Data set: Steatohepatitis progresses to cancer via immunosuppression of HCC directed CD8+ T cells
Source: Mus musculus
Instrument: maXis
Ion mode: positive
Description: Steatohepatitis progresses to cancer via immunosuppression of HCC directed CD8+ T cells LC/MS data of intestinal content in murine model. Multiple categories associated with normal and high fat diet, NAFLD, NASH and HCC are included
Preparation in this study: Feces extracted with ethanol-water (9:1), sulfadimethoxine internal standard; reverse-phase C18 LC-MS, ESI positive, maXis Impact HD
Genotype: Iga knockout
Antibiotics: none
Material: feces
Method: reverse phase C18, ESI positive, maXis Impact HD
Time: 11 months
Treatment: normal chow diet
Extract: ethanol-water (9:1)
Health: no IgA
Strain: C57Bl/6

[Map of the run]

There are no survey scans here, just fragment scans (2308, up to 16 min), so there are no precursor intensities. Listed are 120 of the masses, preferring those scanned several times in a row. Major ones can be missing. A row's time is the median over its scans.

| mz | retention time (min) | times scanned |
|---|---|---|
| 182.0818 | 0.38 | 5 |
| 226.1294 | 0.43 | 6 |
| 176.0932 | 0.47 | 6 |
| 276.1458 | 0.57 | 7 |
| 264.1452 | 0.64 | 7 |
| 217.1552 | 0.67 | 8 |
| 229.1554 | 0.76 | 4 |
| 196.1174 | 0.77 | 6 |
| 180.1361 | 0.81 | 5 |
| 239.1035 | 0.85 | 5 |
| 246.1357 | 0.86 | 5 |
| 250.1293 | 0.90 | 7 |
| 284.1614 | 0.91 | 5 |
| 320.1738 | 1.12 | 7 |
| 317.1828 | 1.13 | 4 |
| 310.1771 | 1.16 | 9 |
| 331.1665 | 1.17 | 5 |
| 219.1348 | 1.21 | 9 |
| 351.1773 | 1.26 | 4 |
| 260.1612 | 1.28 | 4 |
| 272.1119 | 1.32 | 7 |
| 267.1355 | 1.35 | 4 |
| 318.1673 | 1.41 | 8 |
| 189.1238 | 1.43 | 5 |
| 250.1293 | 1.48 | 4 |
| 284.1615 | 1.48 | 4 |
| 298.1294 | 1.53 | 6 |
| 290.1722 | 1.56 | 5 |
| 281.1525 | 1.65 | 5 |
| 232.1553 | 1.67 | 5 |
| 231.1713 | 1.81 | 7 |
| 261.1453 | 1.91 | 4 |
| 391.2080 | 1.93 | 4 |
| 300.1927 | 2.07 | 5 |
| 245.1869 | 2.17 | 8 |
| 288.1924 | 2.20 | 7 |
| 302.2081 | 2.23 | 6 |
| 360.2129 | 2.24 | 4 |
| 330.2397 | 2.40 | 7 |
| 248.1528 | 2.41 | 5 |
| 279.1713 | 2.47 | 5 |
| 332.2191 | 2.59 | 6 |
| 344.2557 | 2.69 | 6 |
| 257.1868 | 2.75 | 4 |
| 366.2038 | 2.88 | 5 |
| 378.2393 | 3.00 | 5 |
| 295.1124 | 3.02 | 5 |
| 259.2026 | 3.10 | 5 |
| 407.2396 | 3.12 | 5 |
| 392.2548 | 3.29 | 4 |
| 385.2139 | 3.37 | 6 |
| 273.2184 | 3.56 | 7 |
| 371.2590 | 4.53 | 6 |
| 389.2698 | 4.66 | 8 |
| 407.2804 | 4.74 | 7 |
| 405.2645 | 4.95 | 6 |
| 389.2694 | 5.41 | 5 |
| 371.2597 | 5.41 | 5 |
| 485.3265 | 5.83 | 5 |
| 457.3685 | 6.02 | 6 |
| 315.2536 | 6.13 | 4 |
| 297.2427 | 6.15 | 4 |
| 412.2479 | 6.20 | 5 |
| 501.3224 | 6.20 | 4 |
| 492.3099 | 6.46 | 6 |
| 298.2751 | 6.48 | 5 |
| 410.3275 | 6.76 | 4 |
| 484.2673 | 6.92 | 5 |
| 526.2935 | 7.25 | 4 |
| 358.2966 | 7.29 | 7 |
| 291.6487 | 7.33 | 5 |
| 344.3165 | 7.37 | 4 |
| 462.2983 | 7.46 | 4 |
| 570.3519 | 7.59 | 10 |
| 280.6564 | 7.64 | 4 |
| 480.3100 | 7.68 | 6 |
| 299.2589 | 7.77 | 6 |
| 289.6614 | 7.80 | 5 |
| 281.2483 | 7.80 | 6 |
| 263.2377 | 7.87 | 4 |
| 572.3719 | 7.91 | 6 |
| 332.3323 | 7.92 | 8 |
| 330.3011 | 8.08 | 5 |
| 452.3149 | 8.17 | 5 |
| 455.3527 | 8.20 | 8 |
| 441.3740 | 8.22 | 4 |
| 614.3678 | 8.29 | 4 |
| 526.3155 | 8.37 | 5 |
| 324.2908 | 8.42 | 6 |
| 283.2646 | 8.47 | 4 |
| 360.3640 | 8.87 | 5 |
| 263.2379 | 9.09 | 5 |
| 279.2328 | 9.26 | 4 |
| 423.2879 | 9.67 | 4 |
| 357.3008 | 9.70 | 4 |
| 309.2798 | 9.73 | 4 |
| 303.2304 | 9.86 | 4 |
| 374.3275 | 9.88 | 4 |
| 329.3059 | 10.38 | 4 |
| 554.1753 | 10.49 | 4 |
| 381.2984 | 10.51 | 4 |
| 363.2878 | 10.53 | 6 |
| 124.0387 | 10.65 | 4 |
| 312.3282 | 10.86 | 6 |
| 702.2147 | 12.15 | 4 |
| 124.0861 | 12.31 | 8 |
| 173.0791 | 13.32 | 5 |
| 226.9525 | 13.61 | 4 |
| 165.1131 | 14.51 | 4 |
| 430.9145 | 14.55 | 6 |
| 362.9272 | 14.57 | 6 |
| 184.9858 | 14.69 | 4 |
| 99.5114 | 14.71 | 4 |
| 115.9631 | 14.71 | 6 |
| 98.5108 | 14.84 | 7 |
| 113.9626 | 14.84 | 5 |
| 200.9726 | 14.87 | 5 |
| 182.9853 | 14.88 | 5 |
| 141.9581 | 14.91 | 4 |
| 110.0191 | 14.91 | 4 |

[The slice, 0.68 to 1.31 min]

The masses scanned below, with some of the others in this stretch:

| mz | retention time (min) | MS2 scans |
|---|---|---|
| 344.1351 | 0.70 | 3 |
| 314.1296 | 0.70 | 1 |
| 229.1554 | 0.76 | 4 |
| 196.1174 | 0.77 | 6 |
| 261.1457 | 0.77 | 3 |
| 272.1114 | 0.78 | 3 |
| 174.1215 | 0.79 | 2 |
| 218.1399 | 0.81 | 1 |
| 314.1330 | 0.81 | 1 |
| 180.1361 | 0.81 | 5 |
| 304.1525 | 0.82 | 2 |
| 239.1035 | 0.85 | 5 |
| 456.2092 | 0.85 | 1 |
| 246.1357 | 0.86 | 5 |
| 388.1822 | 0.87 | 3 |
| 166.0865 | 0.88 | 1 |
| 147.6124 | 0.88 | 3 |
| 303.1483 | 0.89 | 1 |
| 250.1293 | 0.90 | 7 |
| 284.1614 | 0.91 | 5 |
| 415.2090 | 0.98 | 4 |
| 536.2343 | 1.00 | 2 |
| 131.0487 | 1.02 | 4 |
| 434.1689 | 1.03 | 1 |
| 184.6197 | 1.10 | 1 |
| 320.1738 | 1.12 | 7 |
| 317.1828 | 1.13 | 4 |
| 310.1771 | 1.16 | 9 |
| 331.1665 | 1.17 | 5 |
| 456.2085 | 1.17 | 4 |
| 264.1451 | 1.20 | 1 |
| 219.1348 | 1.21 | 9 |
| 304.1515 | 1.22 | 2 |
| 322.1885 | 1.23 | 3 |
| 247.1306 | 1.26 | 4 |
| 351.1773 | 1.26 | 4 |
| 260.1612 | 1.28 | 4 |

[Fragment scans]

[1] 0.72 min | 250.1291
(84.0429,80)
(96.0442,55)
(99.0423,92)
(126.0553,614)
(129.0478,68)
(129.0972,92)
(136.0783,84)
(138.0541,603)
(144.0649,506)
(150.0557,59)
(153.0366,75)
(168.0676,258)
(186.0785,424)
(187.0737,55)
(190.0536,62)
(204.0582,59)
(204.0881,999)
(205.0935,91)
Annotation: Composition C10H20NO6+; not identified further. Class: Organooxygen compounds. This scan alone may not settle the call.
Fragment ions: m/z 150.0557 C8H8NO2+ | m/z 144.0649 C6H10NO3+ | m/z 138.0541 C7H8NO2+ | m/z 126.0553 C6H8NO2+ | m/z 96.0442 C5H6NO+

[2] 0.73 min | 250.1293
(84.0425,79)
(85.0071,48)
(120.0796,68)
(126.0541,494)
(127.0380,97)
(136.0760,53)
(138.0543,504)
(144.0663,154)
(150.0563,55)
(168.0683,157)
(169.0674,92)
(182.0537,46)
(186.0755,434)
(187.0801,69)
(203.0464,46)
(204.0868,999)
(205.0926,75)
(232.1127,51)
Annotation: Composition C10H20NO6+; not identified further. This scan alone may not settle the call.
Fragment ions: m/z 204.0868 C8H14NO5+ (loss of C2H6O) | m/z 186.0755 C8H12NO4+ | m/z 144.0663 C6H10NO3+ | m/z 138.0543 C7H8NO2+ | m/z 136.0760 C8H10NO+ | m/z 127.0380 C6H7O3+ | m/z 126.0541 C6H8NO2+
Chance of each structure for C10H19NO6 [M+H]+: CCOC1OC(CO)C(O)C(O)C1NC(C)=O (0.25) | COC1OC(CO)C(O)C(OC)C1NC(C)=O (0.13) | other (0.62)

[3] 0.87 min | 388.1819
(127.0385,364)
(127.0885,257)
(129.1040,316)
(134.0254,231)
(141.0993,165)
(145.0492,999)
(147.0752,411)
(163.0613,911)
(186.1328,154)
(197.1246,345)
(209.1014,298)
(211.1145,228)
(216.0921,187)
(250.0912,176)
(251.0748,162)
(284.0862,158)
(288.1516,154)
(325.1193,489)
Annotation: Composition C14H30NO11+; not identified further.

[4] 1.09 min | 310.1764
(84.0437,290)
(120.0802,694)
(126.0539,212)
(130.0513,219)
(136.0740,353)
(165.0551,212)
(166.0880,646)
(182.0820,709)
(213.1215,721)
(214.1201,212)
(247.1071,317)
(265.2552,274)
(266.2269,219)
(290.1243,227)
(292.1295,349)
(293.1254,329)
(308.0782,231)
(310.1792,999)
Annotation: Small ions: 120.0802 C8H10N+, 84.0437 C4H6NO+.

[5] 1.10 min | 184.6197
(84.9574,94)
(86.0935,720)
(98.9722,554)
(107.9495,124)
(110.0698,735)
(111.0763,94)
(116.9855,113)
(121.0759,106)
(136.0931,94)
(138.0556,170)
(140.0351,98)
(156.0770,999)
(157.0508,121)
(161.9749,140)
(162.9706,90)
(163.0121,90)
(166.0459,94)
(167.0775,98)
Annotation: Unknown.

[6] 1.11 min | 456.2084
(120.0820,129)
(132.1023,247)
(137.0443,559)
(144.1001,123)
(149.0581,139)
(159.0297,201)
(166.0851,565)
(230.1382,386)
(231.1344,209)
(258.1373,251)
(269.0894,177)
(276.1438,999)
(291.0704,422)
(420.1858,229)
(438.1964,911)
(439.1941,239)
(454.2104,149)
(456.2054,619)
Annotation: Ion C18H34NO12+, likely [M+H]+ of C18H33NO12; structure open. This scan alone may not settle the call.
Fragment ions: m/z 456.2054 C18H34NO12+ precursor | m/z 438.1964 C18H32NO11+ (loss of H2O) | m/z 420.1858 C18H30NO10+ (loss of 2 H2O) | m/z 276.1438 C12H22NO6+ | m/z 230.1382 C11H20NO4+ | m/z 137.0443 C4H9O5+ | m/z 132.1023 C6H14NO2+
Chance of each structure for C18H33NO12 [M+H]+: CC(C)CC(NCC1(O)OCC(O)C(OC2OC(CO)C(O)C(O)C2O)C1O)C(=O)O (0.26) | CC(C)CC(NCC1(O)OC(CO)C(OC2OC(CO)C(O)C(O)C2O)C1O)C(=O)O (0.16) | other (0.58)

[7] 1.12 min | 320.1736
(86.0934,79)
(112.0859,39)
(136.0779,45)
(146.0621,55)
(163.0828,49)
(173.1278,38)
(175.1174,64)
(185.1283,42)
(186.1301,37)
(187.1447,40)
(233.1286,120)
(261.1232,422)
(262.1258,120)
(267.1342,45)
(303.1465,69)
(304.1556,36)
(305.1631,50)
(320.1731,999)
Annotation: Losses from the precursor: NH3 to 303.1465. Small ions: 112.0859 C5H10N3+.

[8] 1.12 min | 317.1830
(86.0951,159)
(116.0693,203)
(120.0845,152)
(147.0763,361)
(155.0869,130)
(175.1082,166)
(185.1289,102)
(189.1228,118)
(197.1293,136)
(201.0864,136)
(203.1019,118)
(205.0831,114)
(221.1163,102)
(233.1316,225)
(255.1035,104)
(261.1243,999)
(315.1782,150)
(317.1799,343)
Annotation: Best ion formula, uncertain: C13H25N4O5+. This scan alone may not settle the call.

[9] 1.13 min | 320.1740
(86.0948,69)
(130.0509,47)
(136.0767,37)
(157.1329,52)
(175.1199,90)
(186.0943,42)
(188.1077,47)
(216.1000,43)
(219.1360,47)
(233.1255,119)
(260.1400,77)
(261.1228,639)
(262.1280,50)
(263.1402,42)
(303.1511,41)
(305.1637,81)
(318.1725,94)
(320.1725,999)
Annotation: Unassigned.

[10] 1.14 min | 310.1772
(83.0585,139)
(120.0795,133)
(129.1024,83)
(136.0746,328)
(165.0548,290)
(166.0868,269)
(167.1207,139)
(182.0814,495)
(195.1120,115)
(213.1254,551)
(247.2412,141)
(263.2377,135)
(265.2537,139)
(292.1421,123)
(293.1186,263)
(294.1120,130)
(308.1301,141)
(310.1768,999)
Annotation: Small ions: 166.0868 C9H12NO2+, 129.1024 C6H13N2O+.

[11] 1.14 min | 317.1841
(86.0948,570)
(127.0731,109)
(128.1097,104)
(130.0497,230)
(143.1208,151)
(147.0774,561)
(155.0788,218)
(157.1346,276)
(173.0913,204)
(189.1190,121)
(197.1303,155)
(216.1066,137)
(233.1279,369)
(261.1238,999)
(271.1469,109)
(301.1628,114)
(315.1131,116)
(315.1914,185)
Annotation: Best ion formula, uncertain: C13H25N4O5+. This scan alone may not settle the call.

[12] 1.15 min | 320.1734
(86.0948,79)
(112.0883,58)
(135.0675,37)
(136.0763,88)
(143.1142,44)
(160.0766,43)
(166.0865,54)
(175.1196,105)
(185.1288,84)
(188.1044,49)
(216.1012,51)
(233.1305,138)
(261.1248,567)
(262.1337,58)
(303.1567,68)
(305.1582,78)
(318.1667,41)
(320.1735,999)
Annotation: Small ions: 136.0763 C8H10NO+.

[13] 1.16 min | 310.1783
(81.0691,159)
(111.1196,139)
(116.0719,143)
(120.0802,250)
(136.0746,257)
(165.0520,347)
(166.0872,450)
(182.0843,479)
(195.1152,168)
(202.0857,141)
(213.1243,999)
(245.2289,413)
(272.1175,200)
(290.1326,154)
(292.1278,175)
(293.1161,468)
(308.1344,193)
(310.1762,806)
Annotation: Small ions: 120.0802 C8H10N+, 81.0691 C6H9+.

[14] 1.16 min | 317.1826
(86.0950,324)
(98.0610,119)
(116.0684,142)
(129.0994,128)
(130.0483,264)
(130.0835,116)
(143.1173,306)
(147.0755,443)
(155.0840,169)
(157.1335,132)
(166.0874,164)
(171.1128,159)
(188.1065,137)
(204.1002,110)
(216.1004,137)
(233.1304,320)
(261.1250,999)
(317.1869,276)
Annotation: Best ion formula, uncertain: C13H25N4O5+. This scan alone may not settle the call.

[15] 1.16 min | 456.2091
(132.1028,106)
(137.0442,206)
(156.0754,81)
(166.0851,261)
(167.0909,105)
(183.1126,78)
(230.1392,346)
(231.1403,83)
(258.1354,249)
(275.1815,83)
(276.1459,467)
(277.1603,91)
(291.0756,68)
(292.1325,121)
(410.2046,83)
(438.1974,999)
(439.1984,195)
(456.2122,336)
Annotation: Best ion formula, uncertain: C18H34NO12+. This scan alone may not settle the call.
Fragment ions: m/z 456.2122 C18H34NO12+ precursor | m/z 438.1974 C18H32NO11+ (loss of H2O) | m/z 230.1392 C11H20NO4+ | m/z 166.0851 C9H12NO2+ | m/z 137.0442 C4H9O5+
Chance of each structure for C18H33NO12 [M+H]+: CC(C)CC(NCC1(O)OCC(O)C(OC2OC(CO)C(O)C(O)C2O)C1O)C(=O)O (0.15) | CC(C)CC(NCC1(O)OC(CO)C(OC2OC(CO)C(O)C(O)C2O)C1O)C(=O)O (0.09) | other (0.76)

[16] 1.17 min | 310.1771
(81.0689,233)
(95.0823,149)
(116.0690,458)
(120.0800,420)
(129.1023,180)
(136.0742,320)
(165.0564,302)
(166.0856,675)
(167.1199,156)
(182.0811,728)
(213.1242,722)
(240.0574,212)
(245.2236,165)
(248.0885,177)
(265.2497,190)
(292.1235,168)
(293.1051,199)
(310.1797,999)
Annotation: Tentative formulas, best first: C15H24N3O4+, score 0.16. Small ions: 129.1023 C6H13N2O+, 120.0800 C8H10N+, 81.0689 C6H9+.

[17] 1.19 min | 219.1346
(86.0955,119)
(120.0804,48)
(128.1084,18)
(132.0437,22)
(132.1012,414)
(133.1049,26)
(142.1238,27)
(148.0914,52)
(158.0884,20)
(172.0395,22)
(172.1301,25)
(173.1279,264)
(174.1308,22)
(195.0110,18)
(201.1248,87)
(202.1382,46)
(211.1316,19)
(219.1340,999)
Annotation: Tentatively Serylleucine, CC(C)CC(NC(=O)C(N)CO)C(=O)O or a related isomer (C9H18N2O4, [M+H]+). Class: Carboxylic acids and derivatives. This scan alone may not settle the call.
Fragment ions: m/z 219.1340 C9H19N2O4+ precursor | m/z 173.1279 C8H17N2O2+ (loss of CH2O2) | m/z 132.1012 C6H14NO2+ (loss of C3H5NO2) | m/z 120.0804 C8H10N+ | m/z 86.0955 C5H12N+
Chance of each structure for C9H18N2O4 [M+H]+: Serylleucine, CC(C)CC(NC(=O)C(N)CO)C(=O)O (0.40) | CC(C)CC(NC(=O)C(O)CN)C(=O)O (0.04) | other (0.56)

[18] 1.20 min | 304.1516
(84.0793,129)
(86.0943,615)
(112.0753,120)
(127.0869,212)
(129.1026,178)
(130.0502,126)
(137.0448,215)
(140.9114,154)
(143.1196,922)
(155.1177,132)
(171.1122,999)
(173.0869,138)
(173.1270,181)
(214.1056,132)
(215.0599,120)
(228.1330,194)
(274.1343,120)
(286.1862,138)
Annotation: Small ions: 130.0502 C5H8NO3+, 129.1026 C6H13N2O+, 127.0869 C6H11N2O+.

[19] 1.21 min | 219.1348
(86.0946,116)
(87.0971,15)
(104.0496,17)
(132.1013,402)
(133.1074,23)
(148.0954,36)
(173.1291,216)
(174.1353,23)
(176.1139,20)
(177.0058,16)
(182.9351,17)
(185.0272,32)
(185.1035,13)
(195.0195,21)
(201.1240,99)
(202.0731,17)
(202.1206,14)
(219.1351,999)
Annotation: Ion C9H19N2O4+, likely [M+H]+ of C9H18N2O4; structure open. Class: Carboxylic acids and derivatives. This scan alone may not settle the call.
Fragment ions: m/z 219.1351 C9H19N2O4+ precursor | m/z 201.1240 C9H17N2O3+ (loss of H2O) | m/z 173.1291 C8H17N2O2+ (loss of CH2O2) | m/z 132.1013 C6H14NO2+ (loss of C3H5NO2) | m/z 104.0496 C7H6N+
Chance of each structure for C9H18N2O4 [M+H]+: Serylleucine, CC(C)CC(NC(=O)C(N)CO)C(=O)O (0.31) | Ser-Ile, CCC(C)C(NC(=O)C(N)CO)C(=O)O (0.08) | other (0.61)

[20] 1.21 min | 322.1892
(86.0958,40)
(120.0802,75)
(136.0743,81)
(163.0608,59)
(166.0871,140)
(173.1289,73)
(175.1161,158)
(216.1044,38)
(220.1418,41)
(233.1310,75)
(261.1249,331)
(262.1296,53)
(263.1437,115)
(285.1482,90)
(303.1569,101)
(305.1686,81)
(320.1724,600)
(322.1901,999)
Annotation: Small ions: 120.0802 C8H10N+, 86.0958 C5H12N+.

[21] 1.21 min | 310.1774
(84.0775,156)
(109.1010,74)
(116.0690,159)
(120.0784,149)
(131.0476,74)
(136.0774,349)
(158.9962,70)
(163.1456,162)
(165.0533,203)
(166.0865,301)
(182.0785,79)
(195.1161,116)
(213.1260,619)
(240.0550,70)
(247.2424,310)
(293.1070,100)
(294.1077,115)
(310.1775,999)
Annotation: Small ions: 109.1010 C8H13+.

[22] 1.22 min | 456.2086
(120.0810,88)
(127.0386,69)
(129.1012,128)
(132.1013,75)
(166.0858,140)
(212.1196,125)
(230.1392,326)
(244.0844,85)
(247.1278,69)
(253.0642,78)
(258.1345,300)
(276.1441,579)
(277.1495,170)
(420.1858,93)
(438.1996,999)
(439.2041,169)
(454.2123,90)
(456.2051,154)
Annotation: Losses from the precursor: C6H12O6 to 276.1441. Small ions: 120.0810 C8H10N+.

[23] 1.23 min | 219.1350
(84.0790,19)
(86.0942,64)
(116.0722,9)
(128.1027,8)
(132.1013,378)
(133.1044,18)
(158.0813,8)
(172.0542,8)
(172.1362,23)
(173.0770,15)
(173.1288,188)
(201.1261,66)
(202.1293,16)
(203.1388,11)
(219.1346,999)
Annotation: Ion C9H19N2O4+, likely [M+H]+ of C9H18N2O4; structure open. Class: Carboxylic acids and derivatives. This scan alone may not settle the call.
Fragment ions: m/z 219.1346 C9H19N2O4+ precursor | m/z 173.1288 C8H17N2O2+ (loss of CH2O2) | m/z 132.1013 C6H14NO2+ (loss of C3H5NO2)
Chance of each structure for C9H18N2O4 [M+H]+: Serylleucine, CC(C)CC(NC(=O)C(N)CO)C(=O)O (0.31) | Ser-Ile, CCC(C)C(NC(=O)C(N)CO)C(=O)O (0.08) | other (0.61)

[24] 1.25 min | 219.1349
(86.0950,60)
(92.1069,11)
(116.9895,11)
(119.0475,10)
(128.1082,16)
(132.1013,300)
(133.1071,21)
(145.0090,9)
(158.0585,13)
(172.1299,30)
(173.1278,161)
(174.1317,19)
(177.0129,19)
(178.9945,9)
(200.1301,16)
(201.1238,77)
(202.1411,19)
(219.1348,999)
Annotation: Tentatively Serylleucine, CC(C)CC(NC(=O)C(N)CO)C(=O)O or a related isomer (C9H18N2O4, [M+H]+). Class: Carboxylic acids and derivatives. This scan alone may not settle the call.
Fragment ions: m/z 219.1348 C9H19N2O4+ precursor | m/z 201.1238 C9H17N2O3+ (loss of H2O) | m/z 173.1278 C8H17N2O2+ (loss of CH2O2) | m/z 132.1013 C6H14NO2+ (loss of C3H5NO2)

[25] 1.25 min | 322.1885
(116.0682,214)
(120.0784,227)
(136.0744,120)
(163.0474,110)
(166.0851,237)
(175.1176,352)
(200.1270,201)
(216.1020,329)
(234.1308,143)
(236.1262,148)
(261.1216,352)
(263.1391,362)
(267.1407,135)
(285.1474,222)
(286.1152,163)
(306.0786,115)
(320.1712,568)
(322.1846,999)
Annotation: Not annotated.

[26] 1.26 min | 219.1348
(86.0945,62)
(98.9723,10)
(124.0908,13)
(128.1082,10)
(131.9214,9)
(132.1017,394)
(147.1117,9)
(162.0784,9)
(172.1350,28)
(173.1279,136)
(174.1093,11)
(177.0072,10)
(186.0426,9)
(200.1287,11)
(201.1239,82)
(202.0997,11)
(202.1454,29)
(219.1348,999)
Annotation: Ion C9H19N2O4+, likely [M+H]+ of C9H18N2O4; structure open. Class: Carboxylic acids and derivatives. This scan alone may not settle the call.
Fragment ions: m/z 219.1348 C9H19N2O4+ precursor | m/z 201.1239 C9H17N2O3+ (loss of H2O) | m/z 173.1279 C8H17N2O2+ (loss of CH2O2) | m/z 132.1017 C6H14NO2+ (loss of C3H5NO2)
Chance of each structure for C9H18N2O4 [M+H]+: Serylleucine, CC(C)CC(NC(=O)C(N)CO)C(=O)O (0.31) | Ser-Ile, CCC(C)C(NC(=O)C(N)CO)C(=O)O (0.08) | other (0.61)

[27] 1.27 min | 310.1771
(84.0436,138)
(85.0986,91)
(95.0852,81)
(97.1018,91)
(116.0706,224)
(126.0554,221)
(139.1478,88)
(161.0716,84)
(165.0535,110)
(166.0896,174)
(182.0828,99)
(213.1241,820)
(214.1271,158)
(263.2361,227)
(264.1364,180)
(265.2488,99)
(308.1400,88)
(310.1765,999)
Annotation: Best ion formula, uncertain: C15H24N3O4+.
Fragment ions: m/z 310.1765 C15H24N3O4+ precursor | m/z 213.1241 C10H17N2O3+ (loss of C5H7NO) | m/z 182.0828 C12H10N2+• | m/z 161.0716 C9H9N2O+ | m/z 139.1478 C10H19+ | m/z 126.0554 C6H8NO2+ | m/z 116.0706 C5H10NO2+ | m/z 97.1018 C7H13+ | m/z 95.0852 C7H11+ | m/z 84.0436 C4H6NO+
Chance of each structure for C15H23N3O4 [M+H]+: Pro-Pro-Pro, O=C(O)C1CCCN1C(=O)C1CCCN1C(=O)C1CCCN1 (0.19) | other (0.81)

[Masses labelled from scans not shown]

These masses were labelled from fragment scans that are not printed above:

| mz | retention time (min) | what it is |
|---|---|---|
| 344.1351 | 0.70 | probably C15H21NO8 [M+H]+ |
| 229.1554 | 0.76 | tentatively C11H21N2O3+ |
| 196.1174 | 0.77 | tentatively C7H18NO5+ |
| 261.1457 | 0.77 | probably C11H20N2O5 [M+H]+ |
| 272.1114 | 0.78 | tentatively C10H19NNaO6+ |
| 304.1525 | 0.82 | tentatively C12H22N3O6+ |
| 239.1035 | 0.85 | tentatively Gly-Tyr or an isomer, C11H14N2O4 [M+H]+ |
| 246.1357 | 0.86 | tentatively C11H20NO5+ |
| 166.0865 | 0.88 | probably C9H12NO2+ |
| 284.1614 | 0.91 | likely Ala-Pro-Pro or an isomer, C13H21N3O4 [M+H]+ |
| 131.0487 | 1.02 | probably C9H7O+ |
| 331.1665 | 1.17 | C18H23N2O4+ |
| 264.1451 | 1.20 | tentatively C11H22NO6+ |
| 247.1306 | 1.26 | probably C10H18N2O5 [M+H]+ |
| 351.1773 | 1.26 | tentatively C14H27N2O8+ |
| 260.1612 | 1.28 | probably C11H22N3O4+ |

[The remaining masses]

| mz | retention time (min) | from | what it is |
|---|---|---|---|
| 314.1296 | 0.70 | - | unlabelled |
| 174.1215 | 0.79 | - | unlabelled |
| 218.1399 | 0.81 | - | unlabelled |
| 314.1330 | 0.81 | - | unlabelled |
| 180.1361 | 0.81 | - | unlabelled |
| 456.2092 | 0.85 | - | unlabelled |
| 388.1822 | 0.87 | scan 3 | probably C14H30NO11+ |
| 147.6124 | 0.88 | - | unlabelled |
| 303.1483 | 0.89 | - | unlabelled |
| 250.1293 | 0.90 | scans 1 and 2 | probably C10H20NO6+ |
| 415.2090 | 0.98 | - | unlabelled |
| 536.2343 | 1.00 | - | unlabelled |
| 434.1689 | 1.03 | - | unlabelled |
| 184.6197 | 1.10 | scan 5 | unlabelled |
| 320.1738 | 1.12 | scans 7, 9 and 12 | unlabelled |
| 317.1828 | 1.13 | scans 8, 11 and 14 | tentatively C13H25N4O5+ |
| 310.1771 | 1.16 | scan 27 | tentatively C15H24N3O4+ |
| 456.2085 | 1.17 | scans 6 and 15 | probably C18H33NO12 [M+H]+ |
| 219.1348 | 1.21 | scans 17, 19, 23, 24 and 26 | tentatively Serylleucine or an isomer, C9H18N2O4 [M+H]+ |
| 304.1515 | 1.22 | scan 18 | unlabelled |
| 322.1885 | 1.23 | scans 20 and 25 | unlabelled |